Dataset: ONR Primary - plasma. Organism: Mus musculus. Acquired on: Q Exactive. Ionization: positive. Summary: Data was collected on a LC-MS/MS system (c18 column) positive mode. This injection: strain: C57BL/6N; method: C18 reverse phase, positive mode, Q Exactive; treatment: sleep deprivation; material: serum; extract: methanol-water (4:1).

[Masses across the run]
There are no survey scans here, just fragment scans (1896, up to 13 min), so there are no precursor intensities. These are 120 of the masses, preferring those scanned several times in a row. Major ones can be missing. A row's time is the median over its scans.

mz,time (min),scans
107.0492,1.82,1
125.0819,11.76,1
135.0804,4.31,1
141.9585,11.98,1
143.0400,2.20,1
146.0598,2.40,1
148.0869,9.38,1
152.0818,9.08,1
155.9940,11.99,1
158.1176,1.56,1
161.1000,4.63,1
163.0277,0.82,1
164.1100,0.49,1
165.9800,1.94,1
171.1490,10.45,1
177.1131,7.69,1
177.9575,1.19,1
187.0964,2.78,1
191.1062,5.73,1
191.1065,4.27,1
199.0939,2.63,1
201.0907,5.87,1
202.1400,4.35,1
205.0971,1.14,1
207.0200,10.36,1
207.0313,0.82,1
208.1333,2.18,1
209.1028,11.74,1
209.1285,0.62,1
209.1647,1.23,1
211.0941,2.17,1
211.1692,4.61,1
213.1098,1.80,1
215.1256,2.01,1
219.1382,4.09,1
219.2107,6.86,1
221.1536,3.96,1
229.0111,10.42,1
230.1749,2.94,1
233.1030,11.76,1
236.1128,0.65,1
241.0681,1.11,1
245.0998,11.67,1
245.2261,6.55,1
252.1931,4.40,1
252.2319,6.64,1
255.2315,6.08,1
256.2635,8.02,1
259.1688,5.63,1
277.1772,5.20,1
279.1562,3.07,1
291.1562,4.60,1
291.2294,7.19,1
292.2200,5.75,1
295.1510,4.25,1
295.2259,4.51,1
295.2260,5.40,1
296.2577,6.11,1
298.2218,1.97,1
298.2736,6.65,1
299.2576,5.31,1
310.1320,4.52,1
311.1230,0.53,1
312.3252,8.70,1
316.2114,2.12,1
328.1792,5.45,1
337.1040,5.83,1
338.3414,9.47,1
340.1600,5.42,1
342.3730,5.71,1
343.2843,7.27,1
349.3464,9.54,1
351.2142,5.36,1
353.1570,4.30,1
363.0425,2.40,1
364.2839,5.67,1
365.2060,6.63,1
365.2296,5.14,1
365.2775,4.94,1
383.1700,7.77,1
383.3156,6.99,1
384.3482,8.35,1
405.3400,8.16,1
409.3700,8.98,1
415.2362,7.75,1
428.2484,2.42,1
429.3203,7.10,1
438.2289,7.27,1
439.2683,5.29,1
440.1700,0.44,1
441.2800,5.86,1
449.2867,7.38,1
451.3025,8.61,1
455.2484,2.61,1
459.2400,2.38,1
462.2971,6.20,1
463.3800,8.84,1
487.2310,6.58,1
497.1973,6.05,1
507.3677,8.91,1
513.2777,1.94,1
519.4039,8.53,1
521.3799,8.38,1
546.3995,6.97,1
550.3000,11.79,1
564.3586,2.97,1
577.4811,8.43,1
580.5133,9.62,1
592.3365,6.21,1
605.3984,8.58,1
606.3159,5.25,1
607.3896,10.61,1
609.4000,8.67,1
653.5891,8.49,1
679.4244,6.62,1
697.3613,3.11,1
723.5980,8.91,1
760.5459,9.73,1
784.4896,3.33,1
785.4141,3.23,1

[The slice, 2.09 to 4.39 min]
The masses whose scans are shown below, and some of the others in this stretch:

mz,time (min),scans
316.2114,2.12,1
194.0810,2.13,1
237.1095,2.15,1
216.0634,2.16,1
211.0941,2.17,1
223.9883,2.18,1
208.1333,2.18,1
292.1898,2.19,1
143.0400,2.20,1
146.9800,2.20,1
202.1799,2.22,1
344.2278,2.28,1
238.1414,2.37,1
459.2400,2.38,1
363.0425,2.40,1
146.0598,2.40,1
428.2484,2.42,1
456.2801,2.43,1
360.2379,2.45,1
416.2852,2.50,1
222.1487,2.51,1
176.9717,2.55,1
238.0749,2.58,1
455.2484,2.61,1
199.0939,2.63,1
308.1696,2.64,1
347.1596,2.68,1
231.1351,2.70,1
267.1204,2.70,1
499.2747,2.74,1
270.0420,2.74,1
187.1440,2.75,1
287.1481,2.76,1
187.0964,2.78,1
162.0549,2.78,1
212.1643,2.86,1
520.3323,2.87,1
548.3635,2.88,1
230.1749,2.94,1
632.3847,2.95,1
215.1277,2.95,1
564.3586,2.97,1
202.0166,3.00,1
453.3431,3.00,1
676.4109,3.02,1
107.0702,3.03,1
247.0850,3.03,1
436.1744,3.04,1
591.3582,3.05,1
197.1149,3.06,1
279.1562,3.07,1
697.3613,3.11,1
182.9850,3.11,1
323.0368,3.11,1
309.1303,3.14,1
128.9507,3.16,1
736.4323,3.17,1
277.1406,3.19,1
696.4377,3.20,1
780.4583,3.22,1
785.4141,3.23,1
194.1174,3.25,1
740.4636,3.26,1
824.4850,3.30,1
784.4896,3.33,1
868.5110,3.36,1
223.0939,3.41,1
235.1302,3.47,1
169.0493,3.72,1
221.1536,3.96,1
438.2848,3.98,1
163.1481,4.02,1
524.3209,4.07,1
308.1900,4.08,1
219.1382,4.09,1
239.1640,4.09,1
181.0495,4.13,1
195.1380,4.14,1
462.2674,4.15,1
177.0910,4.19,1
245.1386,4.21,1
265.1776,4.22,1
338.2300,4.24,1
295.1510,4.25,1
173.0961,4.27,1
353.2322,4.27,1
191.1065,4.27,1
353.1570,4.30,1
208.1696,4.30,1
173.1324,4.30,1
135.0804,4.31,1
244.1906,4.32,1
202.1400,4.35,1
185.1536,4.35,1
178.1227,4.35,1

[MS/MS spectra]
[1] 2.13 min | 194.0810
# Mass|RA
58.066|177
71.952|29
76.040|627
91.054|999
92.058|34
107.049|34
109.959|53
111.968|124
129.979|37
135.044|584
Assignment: C10H11NO3, seen as [M+H]+; assigned to Phenylacetylglycine, O=C(O)CNC(=O)Cc1ccccc1. Class: Carboxylic acids and derivatives.
Peak formulas, by exact mass: 58.066 C3H8N+; 76.040 C2H6NO2+; 91.054 C7H7+ benzyl/tropylium; 135.044 C8H7O2+ (loss of C2H5NO)
Chance of each structure for C10H11NO3 [M+H]+: Phenylacetylglycine, O=C(O)CNC(=O)Cc1ccccc1 (91%); other (9%)

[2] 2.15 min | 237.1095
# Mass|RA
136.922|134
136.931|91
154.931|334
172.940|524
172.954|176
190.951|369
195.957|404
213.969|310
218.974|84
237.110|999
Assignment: Composition C11H18NaO4+; not identified further. This ion alone may not settle the call. Some main peaks are unassigned, so the spectrum may be mixed.

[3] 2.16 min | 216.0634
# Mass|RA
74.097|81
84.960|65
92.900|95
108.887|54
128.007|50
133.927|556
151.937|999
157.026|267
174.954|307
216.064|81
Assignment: Elutes with scan 1, and the two masses fit one molecule, C10H11NO3, as [M+H]+ there and [M+Na]+ here. So this ion is probably C10H11NNaO3+.

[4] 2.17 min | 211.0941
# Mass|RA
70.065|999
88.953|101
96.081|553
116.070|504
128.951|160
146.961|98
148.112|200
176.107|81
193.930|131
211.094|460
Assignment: Likely inorganic or metal-containing ion. A better scan would help confirm this.

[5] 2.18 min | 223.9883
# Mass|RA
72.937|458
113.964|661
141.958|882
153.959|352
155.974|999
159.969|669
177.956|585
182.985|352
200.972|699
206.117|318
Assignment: Likely inorganic or metal-containing ion.

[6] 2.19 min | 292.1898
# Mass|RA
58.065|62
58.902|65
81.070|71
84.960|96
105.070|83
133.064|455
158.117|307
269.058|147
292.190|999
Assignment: Small ions: 158.117 C8H16NO2+, 105.070 C8H9+, 81.070 C6H9+, 58.065 C3H8N+.

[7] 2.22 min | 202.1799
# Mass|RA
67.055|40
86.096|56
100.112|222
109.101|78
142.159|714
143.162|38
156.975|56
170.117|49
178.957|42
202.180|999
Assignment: Likely formula C11H23NO2 ([M+H]+, ion C11H24NO2+). Class: Carboxylic acids and derivatives.
Peak formulas, by exact mass: 67.055 C5H7+; 86.096 C5H12N+; 100.112 C6H14N+; 109.101 C8H13+; 142.159 C9H20N+ (loss of C2H4O2); 202.180 precursor

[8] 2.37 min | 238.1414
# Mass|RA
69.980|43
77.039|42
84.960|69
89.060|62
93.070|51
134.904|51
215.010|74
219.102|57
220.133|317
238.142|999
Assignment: Small ions: 89.060 C4H9O2+.

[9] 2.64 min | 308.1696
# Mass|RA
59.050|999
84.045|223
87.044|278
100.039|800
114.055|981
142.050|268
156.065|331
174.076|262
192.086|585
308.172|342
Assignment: Ranked ion formulas (unconfirmed): C13H26NO7+, score 0.86. Under C13H26NO7+: assigned product ions: 192.086 C7H14NO5+, 174.076 C7H12NO4+, 156.065 C7H10NO3+, 87.044 C4H7O2+, 59.050 C3H7O+.

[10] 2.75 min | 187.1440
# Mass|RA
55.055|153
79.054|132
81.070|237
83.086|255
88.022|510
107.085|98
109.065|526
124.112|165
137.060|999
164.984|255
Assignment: Composition C9H19N2O2+; not identified further. A better scan would help confirm this. Some main peaks are unassigned, so the spectrum may be mixed.

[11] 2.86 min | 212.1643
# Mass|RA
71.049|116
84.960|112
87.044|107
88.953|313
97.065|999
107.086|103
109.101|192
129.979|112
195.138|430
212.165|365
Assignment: Composition C12H22NO2+; not identified further.
Peak formulas, by exact mass: 71.049 C4H7O+; 87.044 C4H7O2+; 97.065 C6H9O+; 107.086 C8H11+; 109.101 C8H13+; 195.138 C12H19O2+ (loss of NH3); 212.165 precursor

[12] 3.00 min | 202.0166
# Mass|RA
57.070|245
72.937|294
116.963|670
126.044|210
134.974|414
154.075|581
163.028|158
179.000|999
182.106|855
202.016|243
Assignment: Likely inorganic or metal-containing ion.

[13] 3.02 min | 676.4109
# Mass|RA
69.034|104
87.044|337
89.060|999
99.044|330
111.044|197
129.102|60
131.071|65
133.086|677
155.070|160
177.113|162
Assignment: Best ion formula, uncertain: C30H62NO15+.
Peak formulas, by exact mass: 69.034 C4H5O+; 87.044 C4H7O2+; 89.060 C4H9O2+; 99.044 C5H7O2+; 111.044 C6H7O2+; 131.071 C6H11O3+; 133.086 C6H13O3+; 155.070 C8H11O3+; 177.113 C8H17O4+
Chance of each structure for C30H58O15 [M+NH4]+: CCOCCOCCOCCOCCOCCOC1COC2C(OCCOCCOCCOCCOCCOCCO)COC12 (in silico) (12%); other (88%)

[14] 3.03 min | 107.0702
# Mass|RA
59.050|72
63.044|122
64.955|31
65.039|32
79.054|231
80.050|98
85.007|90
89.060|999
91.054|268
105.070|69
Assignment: Likely Diethylene glycol, OCCOCCO (C4H10O3, [M+H]+). Class: Organooxygen compounds. A better scan would help confirm this.
Peak formulas, by exact mass: 59.050 C3H7O+ (loss of CH4O2); 63.044 C2H7O2+ (loss of C2H4O); 89.060 C4H9O2+ (loss of H2O)
Chance of each structure for C4H10O3 [M+H]+: Diethylene glycol, OCCOCCO (73%); other (27%)

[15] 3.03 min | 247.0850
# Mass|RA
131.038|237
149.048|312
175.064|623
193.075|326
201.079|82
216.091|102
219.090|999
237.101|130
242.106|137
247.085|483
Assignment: Likely calcium adduct ion: CaC9H19O5+.

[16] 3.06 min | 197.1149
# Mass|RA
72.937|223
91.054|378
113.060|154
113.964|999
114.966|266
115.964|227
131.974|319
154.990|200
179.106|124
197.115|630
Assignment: Not annotated.

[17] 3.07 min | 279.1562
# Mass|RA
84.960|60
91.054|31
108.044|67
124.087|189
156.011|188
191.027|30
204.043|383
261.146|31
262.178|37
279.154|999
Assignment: Small ions: 124.087 C6H10N3+.

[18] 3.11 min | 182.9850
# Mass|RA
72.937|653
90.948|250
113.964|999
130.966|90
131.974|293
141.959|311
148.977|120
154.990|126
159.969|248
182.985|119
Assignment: Likely inorganic or metal-containing ion.

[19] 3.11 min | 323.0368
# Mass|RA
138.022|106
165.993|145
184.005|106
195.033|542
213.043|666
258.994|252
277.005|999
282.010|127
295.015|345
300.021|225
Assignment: Likely calcium adduct ion: CaC12H15N2O4S+.

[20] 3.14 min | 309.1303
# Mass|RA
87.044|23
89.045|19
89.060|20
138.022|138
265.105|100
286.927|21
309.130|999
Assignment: Best ion formula, uncertain: C14H22NaO6+.

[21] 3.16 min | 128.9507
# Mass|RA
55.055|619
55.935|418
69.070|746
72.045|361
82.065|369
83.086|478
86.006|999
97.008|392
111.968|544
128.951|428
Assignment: No annotation.

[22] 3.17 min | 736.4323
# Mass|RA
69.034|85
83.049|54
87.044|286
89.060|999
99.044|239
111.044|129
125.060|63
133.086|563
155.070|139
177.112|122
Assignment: Likely formula C32H62O17 ([M+NH4]+, ion C32H66NO17+).
Peak formulas, by exact mass: 69.034 C4H5O+; 83.049 C5H7O+; 87.044 C4H7O2+; 89.060 C4H9O2+; 99.044 C5H7O2+; 111.044 C6H7O2+; 125.060 C7H9O2+; 133.086 C6H13O3+; 155.070 C8H11O3+; 177.112 C8H17O4+
Chance of each structure for C32H62O17 [M+NH4]+: OCCOCCOCCOCCOCCOCCOCCOC1COC2C(OCCOCCOCCOCCOCCOCCO)COC12 (in silico) (12%); other (88%)

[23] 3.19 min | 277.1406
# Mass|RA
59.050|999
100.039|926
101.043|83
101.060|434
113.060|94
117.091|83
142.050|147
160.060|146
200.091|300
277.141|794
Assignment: Small ions: 160.060 C6H10NO4+, 142.050 C6H8NO3+, 117.091 C6H13O2+, 113.060 C6H9O2+, 101.060 C5H9O2+, 100.039 C4H6NO2+, 59.050 C3H7O+.

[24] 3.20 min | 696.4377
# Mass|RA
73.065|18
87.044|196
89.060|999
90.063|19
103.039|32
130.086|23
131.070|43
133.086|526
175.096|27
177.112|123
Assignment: Likely HO-PEG15-OH, OCCOCCOCCOCCOCCOCCOCCOCCOCCOCCOCCOCCOCCOCCOCCO (C30H62O16, [M+NH4]+). Class: Organooxygen compounds.
Peak formulas, by exact mass: 87.044 C4H7O2+; 89.060 C4H9O2+ (*CCOCCO); 131.070 C6H11O3+; 133.086 C6H13O3+ (*CCOCCOCCO); 177.112 C8H17O4+ (*CCOCCOCCOCCO)
Chance of each structure for C30H62O16 [M+NH4]+: HO-PEG15-OH, OCCOCCOCCOCCOCCOCCOCCOCCOCCOCCOCCOCCOCCOCCOCCO (89%); other (11%)

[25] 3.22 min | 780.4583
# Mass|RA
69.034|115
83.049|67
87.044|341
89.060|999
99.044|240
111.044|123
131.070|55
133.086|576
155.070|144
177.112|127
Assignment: Small ions: 155.070 C8H11O3+, 133.086 C6H13O3+, 131.070 C6H11O3+, 111.044 C6H7O2+, 99.044 C5H7O2+, 89.060 C4H9O2+, 87.044 C4H7O2+, 83.049 C5H7O+, 69.034 C4H5O+.

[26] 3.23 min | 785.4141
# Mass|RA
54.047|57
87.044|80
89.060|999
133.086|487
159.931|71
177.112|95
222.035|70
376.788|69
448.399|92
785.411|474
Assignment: Small ions: 133.086 C6H13O3+, 89.060 C4H9O2+, 87.044 C4H7O2+.

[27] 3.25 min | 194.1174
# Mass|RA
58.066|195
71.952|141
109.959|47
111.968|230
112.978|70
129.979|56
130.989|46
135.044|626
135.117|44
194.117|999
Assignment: Likely formula C11H16NO2 ([M]+, ion C11H16NO2+).
Peak formulas, by exact mass: 58.066 C3H8N+; 135.044 C8H7O2+ (loss of C3H9N); 135.117 C10H15+ (loss of CHNO2); 194.117 precursor
Chance of each structure for C11H16NO2 [M]+: (4-carboxyphenyl)methyl-trimethylazanium, C[N+](C)(C)Cc1ccc(C(=O)O)cc1 (48%); (3-carboxyphenyl)methyl-trimethylazanium, C[N+](C)(C)Cc1cccc(C(=O)O)c1 (3%); other (49%)

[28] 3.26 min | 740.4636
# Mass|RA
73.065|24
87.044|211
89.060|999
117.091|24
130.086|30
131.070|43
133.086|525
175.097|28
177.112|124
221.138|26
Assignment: Likely HO-PEG16-OH, OCCOCCOCCOCCOCCOCCOCCOCCOCCOCCOCCOCCOCCOCCOCCOCCO (C32H66O17, [M+NH4]+). Class: Organooxygen compounds.
Peak formulas, by exact mass: 87.044 C4H7O2+; 89.060 C4H9O2+ (*CCOCCO); 131.070 C6H11O3+; 133.086 C6H13O3+ (*CCOCCOCCO); 177.112 C8H17O4+ (*CCOCCOCCOCCO)
Chance of each structure for C32H66O17 [M+NH4]+: HO-PEG16-OH, OCCOCCOCCOCCOCCOCCOCCOCCOCCOCCOCCOCCOCCOCCOCCOCCO (84%); other (16%)

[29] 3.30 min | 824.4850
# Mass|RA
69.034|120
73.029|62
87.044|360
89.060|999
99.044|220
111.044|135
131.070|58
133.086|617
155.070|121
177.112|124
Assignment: Best ion formula, uncertain: C36H74NO19+.
Peak formulas, by exact mass: 69.034 C4H5O+; 73.029 C3H5O2+; 87.044 C4H7O2+; 89.060 C4H9O2+; 99.044 C5H7O2+; 111.044 C6H7O2+; 131.070 C6H11O3+; 133.086 C6H13O3+; 155.070 C8H11O3+; 177.112 C8H17O4+
Chance of each structure for C36H70O19 [M+NH4]+: OCCOCCOCCOCCOCCOCCOCCOCCOC1COC2C(OCCOCCOCCOCCOCCOCCOCCO)COC12 (in silico) (9%); OCCOCCOCCOCCOCCOCCOCCOCCOCCOC1COC2C(OCCOCCOCCOCCOCCOCCO)COC12 (in silico) (3%); other (88%)

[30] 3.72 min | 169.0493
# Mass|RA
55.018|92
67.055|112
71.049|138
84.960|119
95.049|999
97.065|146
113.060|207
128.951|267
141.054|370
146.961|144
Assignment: Composition C8H9O4+; not identified further.
Peak formulas, by exact mass: 55.018 C3H3O+; 67.055 C5H7+; 71.049 C4H7O+ (loss of C4H2O3); 95.049 C6H7O+ (loss of C2H2O3); 97.065 C6H9O+ (loss of C2O3); 113.060 C6H9O2+ (loss of C2O2); 141.054 C7H9O3+ (loss of CO)

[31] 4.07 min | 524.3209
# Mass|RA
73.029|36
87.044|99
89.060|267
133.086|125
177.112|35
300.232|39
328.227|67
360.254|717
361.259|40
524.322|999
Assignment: Best ion formula, uncertain: C28H46NO8+.
Peak formulas, by exact mass: 73.029 C3H5O2+; 87.044 C4H7O2+; 300.232 C20H30NO+; 328.227 C21H30NO2+; 360.254 C22H34NO3+; 524.322 precursor

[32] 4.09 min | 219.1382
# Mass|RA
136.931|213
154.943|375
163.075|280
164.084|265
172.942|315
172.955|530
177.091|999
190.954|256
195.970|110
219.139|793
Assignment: Best ion formula, uncertain: C14H19O2+.

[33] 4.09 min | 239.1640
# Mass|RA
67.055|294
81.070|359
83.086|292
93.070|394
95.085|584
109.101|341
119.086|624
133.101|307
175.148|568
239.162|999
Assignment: Level 3: related to the [M+H-H2O]+ ion of Dodecanedioic acid, O=C(O)CCCCCCCCCCC(=O)O, with +C2H2 (+26.0157 Da). Ion formula C14H23O3+. Reads as C2H2 more (two carbons and a double bond). The link is tentative.
Peak formulas, by exact mass: 67.055 C5H7+; 81.070 C6H9+; 83.086 C6H11+; 93.070 C7H9+; 95.085 C7H11+; 109.101 C8H13+; 119.086 C9H11+; 133.101 C10H13+; 175.148 C13H19+ (loss of CH2O2 + H2O); 239.162 precursor

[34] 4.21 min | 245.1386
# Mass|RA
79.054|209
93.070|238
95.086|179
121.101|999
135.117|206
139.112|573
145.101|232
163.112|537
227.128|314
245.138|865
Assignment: Likely formula C12H20O5 ([M+H]+, ion C12H21O5+).
Peak formulas, by exact mass: 79.054 C6H7+; 93.070 C7H9+; 95.086 C7H11+; 121.101 C9H13+; 135.117 C10H15+; 139.112 C9H15O+; 145.101 C11H13+; 163.112 C11H15O+; 227.128 C12H19O4+ (loss of H2O); 245.138 precursor
Chance of each structure for C12H20O5 [M+H]+: Pandangolide 1a, CC1CCCCCC(O)C(=O)C(O)CC(=O)O1 (9%); 6-[5-(carboxymethyl)oxolan-2-yl]hexanoic acid, O=C(O)CCCCCC1CCC(CC(=O)O)O1 (5%); O=C(O)CCCCCCCC1OC(=O)CC1O (3%); other (83%)

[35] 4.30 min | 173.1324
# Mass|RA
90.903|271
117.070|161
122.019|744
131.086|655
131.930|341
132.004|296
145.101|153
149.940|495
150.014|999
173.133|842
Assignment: Best ion formula, uncertain: C13H17+. Some main peaks are unassigned, so the spectrum may be mixed.

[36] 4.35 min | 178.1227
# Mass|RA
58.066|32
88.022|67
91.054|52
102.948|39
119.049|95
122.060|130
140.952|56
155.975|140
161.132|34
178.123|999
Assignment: Likely formula C11H15NO ([M+H]+, ion C11H16NO+).
Peak formulas, by exact mass: 58.066 C3H8N+; 91.054 C7H7+ (loss of C4H9NO); 119.049 C8H7O+ (loss of C3H9N); 122.060 C7H8NO+ (loss of C4H8); 178.123 precursor
Chance of each structure for C11H15NO [M+H]+: 6-amino-3,3-dimethyl-3a,4-dihydro-2H-inden-1-one, CC1(C)CC(=O)C2=CC(N)=CCC21 (7%); N-tert-Butylbenzamide, CC(C)(C)NC(=O)c1ccccc1 (4%); other (89%)

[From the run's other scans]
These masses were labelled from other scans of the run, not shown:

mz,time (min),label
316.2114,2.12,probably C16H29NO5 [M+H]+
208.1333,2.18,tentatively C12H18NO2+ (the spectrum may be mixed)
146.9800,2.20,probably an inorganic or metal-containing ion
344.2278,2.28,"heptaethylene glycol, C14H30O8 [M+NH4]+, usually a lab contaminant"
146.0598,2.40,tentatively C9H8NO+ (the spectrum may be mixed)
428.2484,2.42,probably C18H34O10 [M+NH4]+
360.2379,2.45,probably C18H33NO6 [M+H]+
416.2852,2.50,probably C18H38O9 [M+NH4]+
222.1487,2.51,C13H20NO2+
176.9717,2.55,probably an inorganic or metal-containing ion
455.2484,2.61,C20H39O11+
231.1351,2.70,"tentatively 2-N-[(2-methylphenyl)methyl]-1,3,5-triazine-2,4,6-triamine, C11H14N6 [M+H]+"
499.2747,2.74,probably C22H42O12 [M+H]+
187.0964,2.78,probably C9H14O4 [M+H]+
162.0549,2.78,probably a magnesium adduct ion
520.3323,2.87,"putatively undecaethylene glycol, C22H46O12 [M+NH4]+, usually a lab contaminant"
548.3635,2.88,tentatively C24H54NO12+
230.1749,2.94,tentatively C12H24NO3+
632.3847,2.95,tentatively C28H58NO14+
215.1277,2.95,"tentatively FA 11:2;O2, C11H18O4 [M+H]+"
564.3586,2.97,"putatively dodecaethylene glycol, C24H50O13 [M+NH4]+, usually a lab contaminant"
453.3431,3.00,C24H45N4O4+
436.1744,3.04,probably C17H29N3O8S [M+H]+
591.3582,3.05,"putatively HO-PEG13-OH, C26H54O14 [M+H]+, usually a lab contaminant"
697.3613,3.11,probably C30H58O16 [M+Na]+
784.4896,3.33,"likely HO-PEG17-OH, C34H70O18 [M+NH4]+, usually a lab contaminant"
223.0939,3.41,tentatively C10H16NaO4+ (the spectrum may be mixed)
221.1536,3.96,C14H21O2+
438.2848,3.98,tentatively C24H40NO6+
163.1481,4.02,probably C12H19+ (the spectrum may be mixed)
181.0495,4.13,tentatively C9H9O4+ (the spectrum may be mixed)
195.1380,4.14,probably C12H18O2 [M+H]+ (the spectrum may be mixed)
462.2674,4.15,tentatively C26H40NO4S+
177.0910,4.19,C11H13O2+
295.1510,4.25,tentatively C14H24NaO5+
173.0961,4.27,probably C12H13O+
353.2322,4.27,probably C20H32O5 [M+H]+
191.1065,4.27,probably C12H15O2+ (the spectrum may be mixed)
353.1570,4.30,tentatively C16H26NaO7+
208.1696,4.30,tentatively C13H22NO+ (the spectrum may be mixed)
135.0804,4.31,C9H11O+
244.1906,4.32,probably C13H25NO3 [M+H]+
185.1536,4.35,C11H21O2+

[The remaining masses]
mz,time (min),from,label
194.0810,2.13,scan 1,"Phenylacetylglycine, C10H11NO3 [M+H]+"
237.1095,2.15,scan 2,probably C11H18NaO4+ (the spectrum may be mixed)
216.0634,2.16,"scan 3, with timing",probably [M+Na]+ of the molecule that gives 194.0810 (Phenylacetylglycine)
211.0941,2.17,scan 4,probably an inorganic or metal-containing ion
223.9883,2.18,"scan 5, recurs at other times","probably an inorganic or metal-containing ion (perhaps background, or a peak's tail)"
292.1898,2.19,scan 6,unassigned
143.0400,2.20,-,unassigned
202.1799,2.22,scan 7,probably C11H23NO2 [M+H]+
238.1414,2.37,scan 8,unassigned
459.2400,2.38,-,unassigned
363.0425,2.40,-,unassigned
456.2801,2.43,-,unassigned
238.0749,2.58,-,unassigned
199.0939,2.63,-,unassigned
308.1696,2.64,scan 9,unassigned
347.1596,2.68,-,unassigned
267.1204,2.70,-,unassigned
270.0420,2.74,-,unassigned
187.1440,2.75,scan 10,probably C9H19N2O2+ (the spectrum may be mixed)
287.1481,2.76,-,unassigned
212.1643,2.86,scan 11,C12H22NO2+
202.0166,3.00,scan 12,probably an inorganic or metal-containing ion
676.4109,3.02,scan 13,tentatively C30H62NO15+
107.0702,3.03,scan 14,"likely Diethylene glycol, C4H10O3 [M+H]+, usually a lab contaminant"
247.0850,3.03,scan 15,probably a calcium adduct ion
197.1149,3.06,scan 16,unassigned
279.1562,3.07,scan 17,unassigned
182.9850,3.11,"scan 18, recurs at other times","probably an inorganic or metal-containing ion (perhaps background, or a peak's tail)"
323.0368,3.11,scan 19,probably a calcium adduct ion
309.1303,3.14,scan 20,tentatively C14H22NaO6+
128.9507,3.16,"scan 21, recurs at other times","unassigned (perhaps background, or a peak's tail)"
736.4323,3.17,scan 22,"probably C32H62O17 [M+NH4]+, in a PEG-type series, so probably a contaminant"
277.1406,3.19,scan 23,unassigned
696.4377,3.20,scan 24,"likely HO-PEG15-OH, C30H62O16 [M+NH4]+, usually a lab contaminant"
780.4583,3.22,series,"likely an ethoxylated polymer, one of a series with steps of C2H4O"
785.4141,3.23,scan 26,unassigned
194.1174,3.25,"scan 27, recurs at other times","probably C11H16NO2 [M]+ (perhaps background, or a peak's tail)"
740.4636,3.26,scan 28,"likely HO-PEG16-OH, C32H66O17 [M+NH4]+, usually a lab contaminant"
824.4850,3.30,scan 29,"tentatively C36H74NO19+, in a PEG-type series, so probably a contaminant"
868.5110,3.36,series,"likely an ethoxylated polymer, one of a series with steps of C2H4O"
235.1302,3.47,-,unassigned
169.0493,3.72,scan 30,C8H9O4+
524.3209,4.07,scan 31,tentatively C28H46NO8+
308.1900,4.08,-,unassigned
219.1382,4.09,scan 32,tentatively C14H19O2+
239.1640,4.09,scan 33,C14H23O3+
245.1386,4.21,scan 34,probably C12H20O5 [M+H]+
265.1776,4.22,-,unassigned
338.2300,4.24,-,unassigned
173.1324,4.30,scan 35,tentatively C13H17+ (the spectrum may be mixed)
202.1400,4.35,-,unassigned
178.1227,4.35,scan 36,probably C11H15NO [M+H]+

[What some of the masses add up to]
- At 2.13 min, 2 masses probably come from one molecule, Phenylacetylglycine (C10H11NO3): 194.0810 [M+H]+ and 216.0634 [M+Na]+.